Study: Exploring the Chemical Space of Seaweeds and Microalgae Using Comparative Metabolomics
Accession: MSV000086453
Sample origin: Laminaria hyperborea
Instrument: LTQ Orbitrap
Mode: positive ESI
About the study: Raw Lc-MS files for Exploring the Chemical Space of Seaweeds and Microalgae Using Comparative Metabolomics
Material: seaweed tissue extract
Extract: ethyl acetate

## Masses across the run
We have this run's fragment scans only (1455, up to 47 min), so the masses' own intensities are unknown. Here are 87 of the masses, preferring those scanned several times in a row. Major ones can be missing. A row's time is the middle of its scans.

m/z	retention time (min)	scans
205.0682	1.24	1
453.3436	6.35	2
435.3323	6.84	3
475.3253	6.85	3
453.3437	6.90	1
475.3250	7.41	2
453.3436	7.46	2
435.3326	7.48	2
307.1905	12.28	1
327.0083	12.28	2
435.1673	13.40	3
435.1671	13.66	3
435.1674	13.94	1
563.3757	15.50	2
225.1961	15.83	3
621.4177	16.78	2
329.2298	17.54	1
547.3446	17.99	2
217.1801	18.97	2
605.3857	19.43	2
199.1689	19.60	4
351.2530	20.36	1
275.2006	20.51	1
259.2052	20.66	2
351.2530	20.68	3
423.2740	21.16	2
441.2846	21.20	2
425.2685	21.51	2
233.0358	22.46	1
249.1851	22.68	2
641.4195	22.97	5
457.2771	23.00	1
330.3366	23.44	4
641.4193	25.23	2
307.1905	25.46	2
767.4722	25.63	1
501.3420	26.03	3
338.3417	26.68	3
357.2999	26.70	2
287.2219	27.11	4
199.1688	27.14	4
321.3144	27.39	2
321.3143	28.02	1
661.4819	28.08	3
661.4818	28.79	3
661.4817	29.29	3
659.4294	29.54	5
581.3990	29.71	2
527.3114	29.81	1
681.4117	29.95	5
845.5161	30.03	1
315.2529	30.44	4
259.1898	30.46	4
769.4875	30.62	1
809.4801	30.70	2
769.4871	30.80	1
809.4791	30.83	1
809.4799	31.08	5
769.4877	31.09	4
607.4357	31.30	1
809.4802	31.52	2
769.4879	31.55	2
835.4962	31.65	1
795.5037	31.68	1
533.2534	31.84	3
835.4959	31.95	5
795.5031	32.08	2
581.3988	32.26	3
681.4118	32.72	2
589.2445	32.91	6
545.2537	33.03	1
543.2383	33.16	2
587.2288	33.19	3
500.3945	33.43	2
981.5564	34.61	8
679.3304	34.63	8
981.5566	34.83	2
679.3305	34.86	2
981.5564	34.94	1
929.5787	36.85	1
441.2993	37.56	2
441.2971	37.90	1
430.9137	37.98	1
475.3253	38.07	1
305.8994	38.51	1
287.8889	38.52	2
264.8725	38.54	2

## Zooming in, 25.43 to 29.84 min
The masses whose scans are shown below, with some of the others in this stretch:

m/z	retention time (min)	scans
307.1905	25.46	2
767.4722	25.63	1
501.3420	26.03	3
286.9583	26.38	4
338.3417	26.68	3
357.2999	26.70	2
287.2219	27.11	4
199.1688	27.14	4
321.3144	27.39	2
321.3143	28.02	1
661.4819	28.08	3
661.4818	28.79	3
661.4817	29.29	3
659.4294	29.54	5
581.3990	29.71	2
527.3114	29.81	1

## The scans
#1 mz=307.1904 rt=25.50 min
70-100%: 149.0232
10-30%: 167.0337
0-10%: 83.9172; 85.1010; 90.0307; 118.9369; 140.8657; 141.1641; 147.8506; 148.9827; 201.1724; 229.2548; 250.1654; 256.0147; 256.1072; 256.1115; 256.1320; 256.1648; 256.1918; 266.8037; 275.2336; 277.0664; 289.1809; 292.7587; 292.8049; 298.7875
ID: C18H27O4+; most likely C18H26O4 as [M+H]+. No structure assigned. Class: Benzene and substituted derivatives.
Peak formulas, by exact mass: 167.0337 = C8H7O4+; 149.0232 = C8H5O3+

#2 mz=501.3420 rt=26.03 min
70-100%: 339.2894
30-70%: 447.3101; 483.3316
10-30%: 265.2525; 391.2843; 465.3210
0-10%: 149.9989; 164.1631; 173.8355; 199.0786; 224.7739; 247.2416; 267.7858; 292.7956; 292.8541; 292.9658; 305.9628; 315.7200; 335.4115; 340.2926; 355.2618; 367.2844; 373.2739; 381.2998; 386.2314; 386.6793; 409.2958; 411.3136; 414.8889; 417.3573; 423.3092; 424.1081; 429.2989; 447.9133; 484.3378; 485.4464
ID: Tentative composition C27H49O8+.
Peak formulas, by exact mass: 483.3316 = C27H47O7+ loss of H2O; 465.3210 = C27H45O6+ loss of 2 H2O; 447.3101 = C27H43O5+ loss of 3 H2O; 409.2958 = C24H41O5+ loss of C3H8O3; 391.2843 = C24H39O4+; 373.2739 = C24H37O3+; 367.2844 = C22H39O4+; 339.2894 = C21H39O3+; 265.2525 = C18H33O+; 247.2416 = C18H31+

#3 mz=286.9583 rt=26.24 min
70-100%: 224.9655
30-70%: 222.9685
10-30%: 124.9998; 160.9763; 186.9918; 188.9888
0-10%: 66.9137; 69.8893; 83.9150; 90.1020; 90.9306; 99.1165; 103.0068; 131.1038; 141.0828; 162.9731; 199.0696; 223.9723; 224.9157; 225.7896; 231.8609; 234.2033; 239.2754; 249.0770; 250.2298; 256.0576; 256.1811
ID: Tentative composition C6H13Cl3O4P+. The selected precursor is its M+2 isotope peak.

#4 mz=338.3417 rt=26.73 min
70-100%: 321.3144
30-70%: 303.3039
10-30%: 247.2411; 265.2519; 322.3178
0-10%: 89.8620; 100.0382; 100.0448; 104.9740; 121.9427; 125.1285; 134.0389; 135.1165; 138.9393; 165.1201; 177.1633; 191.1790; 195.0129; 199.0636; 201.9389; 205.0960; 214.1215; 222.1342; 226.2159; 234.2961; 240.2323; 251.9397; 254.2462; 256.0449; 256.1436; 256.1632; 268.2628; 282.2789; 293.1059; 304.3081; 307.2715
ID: Ion formula C22H44NO+; adduct and structure open.
Peak formulas, by exact mass: 321.3144 = C22H41O+ loss of NH3; 303.3039 = C22H39+ loss of H2O + NH3; 268.2628 = C17H34NO+ loss of C5H10; 265.2519 = C18H33O+ loss of C4H11N; 240.2323 = C15H30NO+ loss of C7H14

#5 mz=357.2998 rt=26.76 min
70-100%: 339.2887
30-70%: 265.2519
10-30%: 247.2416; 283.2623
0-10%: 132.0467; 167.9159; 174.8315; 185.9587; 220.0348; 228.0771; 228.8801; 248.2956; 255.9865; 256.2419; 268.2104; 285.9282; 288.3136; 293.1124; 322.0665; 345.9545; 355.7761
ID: C21H41O4+; most likely C21H40O4 as [M+H]+. No structure assigned.
Peak formulas, by exact mass: 339.2887 = C21H39O3+ loss of H2O; 283.2623 = C18H35O2+ loss of C3H6O2; 265.2519 = C18H33O+ loss of C3H8O3; 247.2416 = C18H31+

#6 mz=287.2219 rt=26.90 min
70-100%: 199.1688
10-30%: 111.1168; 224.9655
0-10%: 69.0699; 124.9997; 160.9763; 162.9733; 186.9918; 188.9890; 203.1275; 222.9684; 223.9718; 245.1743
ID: C16H31O4+; most likely C16H30O4 as [M+H]+. No structure assigned.
Chance of each structure for C16H30O4 [M+H]+: 2,2,4-Trimethyl-1,3-pentadienol diisobutyrate, CC(C)C(=O)OCC(C)(C)C(OC(=O)C(C)C)C(C)C, p=0.19; CCCOC(=O)C(C)(C)CCC(C)(C)C(=O)OCCC (in silico), p=0.04; dipropyl 2-(2-methylpropyl)-2-propan-2-ylpropanedioate, CCCOC(=O)C(CC(C)C)(C(=O)OCCC)C(C)C, p=0.03; something else, p=0.74
Peak formulas, by exact mass: 245.1743 = C13H25O4+ loss of C3H6; 199.1688 = C12H23O2+ loss of C4H8O2; 111.1168 = C8H15+

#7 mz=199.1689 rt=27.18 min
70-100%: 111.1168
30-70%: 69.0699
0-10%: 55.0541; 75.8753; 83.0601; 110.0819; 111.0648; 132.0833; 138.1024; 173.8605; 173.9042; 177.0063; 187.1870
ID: Ion formula C12H23O2+; adduct and structure open.
Peak formulas, by exact mass: 111.1168 = C8H15+ loss of C4H8O2; 69.0699 = C5H9+

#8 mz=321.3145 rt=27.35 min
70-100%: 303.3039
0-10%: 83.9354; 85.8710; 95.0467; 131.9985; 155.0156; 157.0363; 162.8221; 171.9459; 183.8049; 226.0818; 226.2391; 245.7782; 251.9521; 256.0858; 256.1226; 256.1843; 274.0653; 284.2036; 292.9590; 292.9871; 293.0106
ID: Precursor loses H2O to 303.3039. Formula candidates: C22H41O+, score 0.45.

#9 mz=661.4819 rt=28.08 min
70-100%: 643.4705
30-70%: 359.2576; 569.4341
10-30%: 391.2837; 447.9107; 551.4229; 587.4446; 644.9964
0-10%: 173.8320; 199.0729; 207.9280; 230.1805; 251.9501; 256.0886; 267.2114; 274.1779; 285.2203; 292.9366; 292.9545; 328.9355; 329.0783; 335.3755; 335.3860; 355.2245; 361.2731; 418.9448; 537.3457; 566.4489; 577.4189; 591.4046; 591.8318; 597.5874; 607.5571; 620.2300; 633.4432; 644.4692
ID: Precursor loses H2O to 643.4705. Formula candidates: C41H66NaO5+, score 0.10.

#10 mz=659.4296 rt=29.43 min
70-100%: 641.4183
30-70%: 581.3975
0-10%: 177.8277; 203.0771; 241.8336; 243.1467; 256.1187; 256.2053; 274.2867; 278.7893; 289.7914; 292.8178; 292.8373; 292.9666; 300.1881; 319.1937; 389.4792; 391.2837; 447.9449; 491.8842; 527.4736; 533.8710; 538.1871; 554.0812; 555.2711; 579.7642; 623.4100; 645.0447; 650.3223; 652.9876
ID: Tentatively Fucoxanthin, CC(=O)OC1CC(C)(C)C(=C=CC(C)=CC=CC(C)=CC=CC=C(C)C=CC=C(C)C(=O)CC23OC2(C)CC(O)CC3(C)C)C(C)(O)C1 (C42H58O6, [M+H]+). Class: Prenol lipids. This scan alone may not settle the call.
Chance of each structure for C42H58O6 [M+H]+: Fucoxanthin, CC(=O)OC1CC(C)(C)C(=C=CC(C)=CC=CC(C)=CC=CC=C(C)C=CC=C(C)C(=O)CC23OC2(C)CC(O)CC3(C)C)C(C)(O)C1, p=0.64; CC(=O)OC1CC(O)C(=C=C(C)C(C)=CC=CC(C)=CC=CC=C(C)C=CC=C(C)C(=O)CC23OC2(C)CC(O)CC3(C)C)C(C)(C)C1, p=0.03; CC(=O)OC1CC(C)(C)C(=CCC(C)=CC=CC(C)=CC=CC=C(C)C=CC=C(C)C(=O)CC23OC2(C)CC(O)CC32CC2)C(C)(O)C1, p=0.03; something else, p=0.30
Peak formulas, by exact mass: 641.4183 = C42H57O5+ loss of H2O; 623.4100 = C42H55O4+ loss of 2 H2O; 581.3975 = C40H53O3+ loss of C2H6O3; 391.2837 = C24H39O4+

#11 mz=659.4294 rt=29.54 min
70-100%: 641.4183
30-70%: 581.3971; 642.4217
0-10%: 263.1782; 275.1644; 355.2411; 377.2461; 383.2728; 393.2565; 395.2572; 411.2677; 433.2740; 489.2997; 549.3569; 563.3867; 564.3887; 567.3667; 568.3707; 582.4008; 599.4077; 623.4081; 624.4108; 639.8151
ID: Tentatively Fucoxanthin, CC(=O)OC1CC(C)(C)C(=C=CC(C)=CC=CC(C)=CC=CC=C(C)C=CC=C(C)C(=O)CC23OC2(C)CC(O)CC3(C)C)C(C)(O)C1 (C42H58O6, [M+H]+). Class: Prenol lipids.
Chance of each structure for C42H58O6 [M+H]+: Fucoxanthin, CC(=O)OC1CC(C)(C)C(=C=CC(C)=CC=CC(C)=CC=CC=C(C)C=CC=C(C)C(=O)CC23OC2(C)CC(O)CC3(C)C)C(C)(O)C1, p=0.69; CC(=O)OC1CC(O)C(=C=C(C)C(C)=CC=CC(C)=CC=CC=C(C)C=CC=C(C)C(=O)CC23OC2(C)CC(O)CC3(C)C)C(C)(C)C1, p=0.04; CC(=O)OC1CC(C)(C)C(=CCC(C)=CC=CC(C)=CC=CC=C(C)C=CC=C(C)C(=O)CC23OC2(C)CC(O)CC32CC2)C(C)(O)C1, p=0.03; something else, p=0.24
Peak formulas, by exact mass: 641.4183 = C42H57O5+ loss of H2O; 623.4081 = C42H55O4+ loss of 2 H2O; 567.3667 = C35H51O6+ loss of C7H8; 563.3867 = C40H51O2+

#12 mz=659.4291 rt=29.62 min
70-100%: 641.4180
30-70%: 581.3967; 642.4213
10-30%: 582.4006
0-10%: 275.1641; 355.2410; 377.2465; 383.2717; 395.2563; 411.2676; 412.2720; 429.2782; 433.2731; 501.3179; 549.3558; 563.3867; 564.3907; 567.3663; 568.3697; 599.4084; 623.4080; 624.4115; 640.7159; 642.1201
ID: Ion formula C42H59O6+; adduct and structure open.

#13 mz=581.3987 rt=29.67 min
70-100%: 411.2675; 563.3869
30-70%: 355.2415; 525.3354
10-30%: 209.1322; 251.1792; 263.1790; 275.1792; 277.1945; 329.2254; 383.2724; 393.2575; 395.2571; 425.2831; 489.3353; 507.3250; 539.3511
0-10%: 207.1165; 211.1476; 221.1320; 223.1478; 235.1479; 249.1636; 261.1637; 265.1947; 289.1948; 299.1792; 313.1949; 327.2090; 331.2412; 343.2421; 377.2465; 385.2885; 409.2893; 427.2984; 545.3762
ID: Ion formula C40H53O3+; adduct and structure open. Class: Prenol lipids.
Peak formulas, by exact mass: 563.3869 = C40H51O2+ loss of H2O; 545.3762 = C40H49O+ loss of 2 H2O; 539.3511 = C37H47O3+ loss of C3H6; 525.3354 = C36H45O3+ loss of C4H8; 507.3250 = C36H43O2+ loss of C4H10O; 489.3353 = C33H45O3+ loss of C7H8; 427.2984 = C31H39O+; 425.2831 = C31H37O+; 411.2675 = C30H35O+; 409.2893 = C31H37+; 395.2571 = C26H35O3+; 393.2575 = C30H33+; 385.2885 = C29H37+; 383.2724 = C29H35+; 377.2465 = C26H33O2+; 355.2415 = C27H31+; 343.2421 = C26H31+; 331.2412 = C25H31+; 329.2254 = C25H29+; 313.1949 = C24H25+; 299.1792 = C23H23+; 289.1948 = C22H25+; 277.1945 = C21H25+; 275.1792 = C21H23+; 265.1947 = C20H25+; 263.1790 = C20H23+; 261.1637 = C20H21+; 251.1792 = C19H23+; 249.1636 = C19H21+; 235.1479 = C18H19+; 223.1478 = C17H19+; 221.1320 = C17H17+; 211.1476 = C16H19+; 209.1322 = C16H17+; 207.1165 = C16H15+

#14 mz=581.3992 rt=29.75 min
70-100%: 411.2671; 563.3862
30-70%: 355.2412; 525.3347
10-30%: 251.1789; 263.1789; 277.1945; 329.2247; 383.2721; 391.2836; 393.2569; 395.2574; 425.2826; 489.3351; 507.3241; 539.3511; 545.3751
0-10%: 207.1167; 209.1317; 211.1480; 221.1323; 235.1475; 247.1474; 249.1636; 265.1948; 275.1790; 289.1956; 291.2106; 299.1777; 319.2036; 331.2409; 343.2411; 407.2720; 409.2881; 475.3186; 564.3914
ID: C40H53O3+; most likely C40H52O3 as [M+H]+. No structure assigned. Class: Prenol lipids.
Peak formulas, by exact mass: 539.3511 = C37H47O3+ loss of C3H6; 525.3347 = C36H45O3+ loss of C4H8; 489.3351 = C33H45O3+ loss of C7H8; 411.2671 = C30H35O+; 409.2881 = C31H37+; 395.2574 = C26H35O3+; 393.2569 = C30H33+; 355.2412 = C27H31+; 343.2411 = C26H31+; 291.2106 = C22H27+; 289.1956 = C22H25+; 277.1945 = C21H25+; 275.1790 = C21H23+; 265.1948 = C20H25+; 263.1789 = C20H23+; 251.1789 = C19H23+; 249.1636 = C19H21+; 247.1474 = C19H19+; 235.1475 = C18H19+; 221.1323 = C17H17+; 211.1480 = C16H19+; 209.1317 = C16H17+; 207.1167 = C16H15+

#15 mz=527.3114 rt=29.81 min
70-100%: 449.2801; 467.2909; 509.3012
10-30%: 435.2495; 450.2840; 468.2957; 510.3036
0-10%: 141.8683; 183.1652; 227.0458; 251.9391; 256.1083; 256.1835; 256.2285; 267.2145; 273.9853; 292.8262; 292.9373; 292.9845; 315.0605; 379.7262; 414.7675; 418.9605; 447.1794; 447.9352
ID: C30H43N2O6+; most likely C30H42N2O6 as [M+H]+. No structure assigned.
Peak formulas, by exact mass: 509.3012 = C30H41N2O5+ loss of H2O; 467.2909 = C28H39N2O4+ loss of C2H4O2; 449.2801 = C28H37N2O3+ loss of C2H6O3; 435.2495 = C23H35N2O6+ loss of C7H8; 315.0605 = C15H11N2O6+; 227.0458 = C12H7N2O3+

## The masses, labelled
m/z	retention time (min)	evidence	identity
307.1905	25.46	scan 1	probably C18H26O4 [M+H]+
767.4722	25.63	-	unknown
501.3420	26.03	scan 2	tentatively C27H49O8+
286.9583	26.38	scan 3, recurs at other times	perhaps an isotope peak of C6H13Cl3O4P+ (perhaps background, or a peak's tail)
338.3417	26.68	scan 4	C22H44NO+
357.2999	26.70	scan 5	probably C21H40O4 [M+H]+
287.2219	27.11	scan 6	probably C16H30O4 [M+H]+
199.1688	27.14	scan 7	C12H23O2+
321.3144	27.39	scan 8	unknown
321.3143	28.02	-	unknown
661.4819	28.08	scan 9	unknown
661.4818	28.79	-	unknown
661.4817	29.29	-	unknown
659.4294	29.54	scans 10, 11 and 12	tentatively Fucoxanthin, C42H58O6 [M+H]+
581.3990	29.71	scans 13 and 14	probably C40H52O3 [M+H]+
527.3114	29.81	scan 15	probably C30H42N2O6 [M+H]+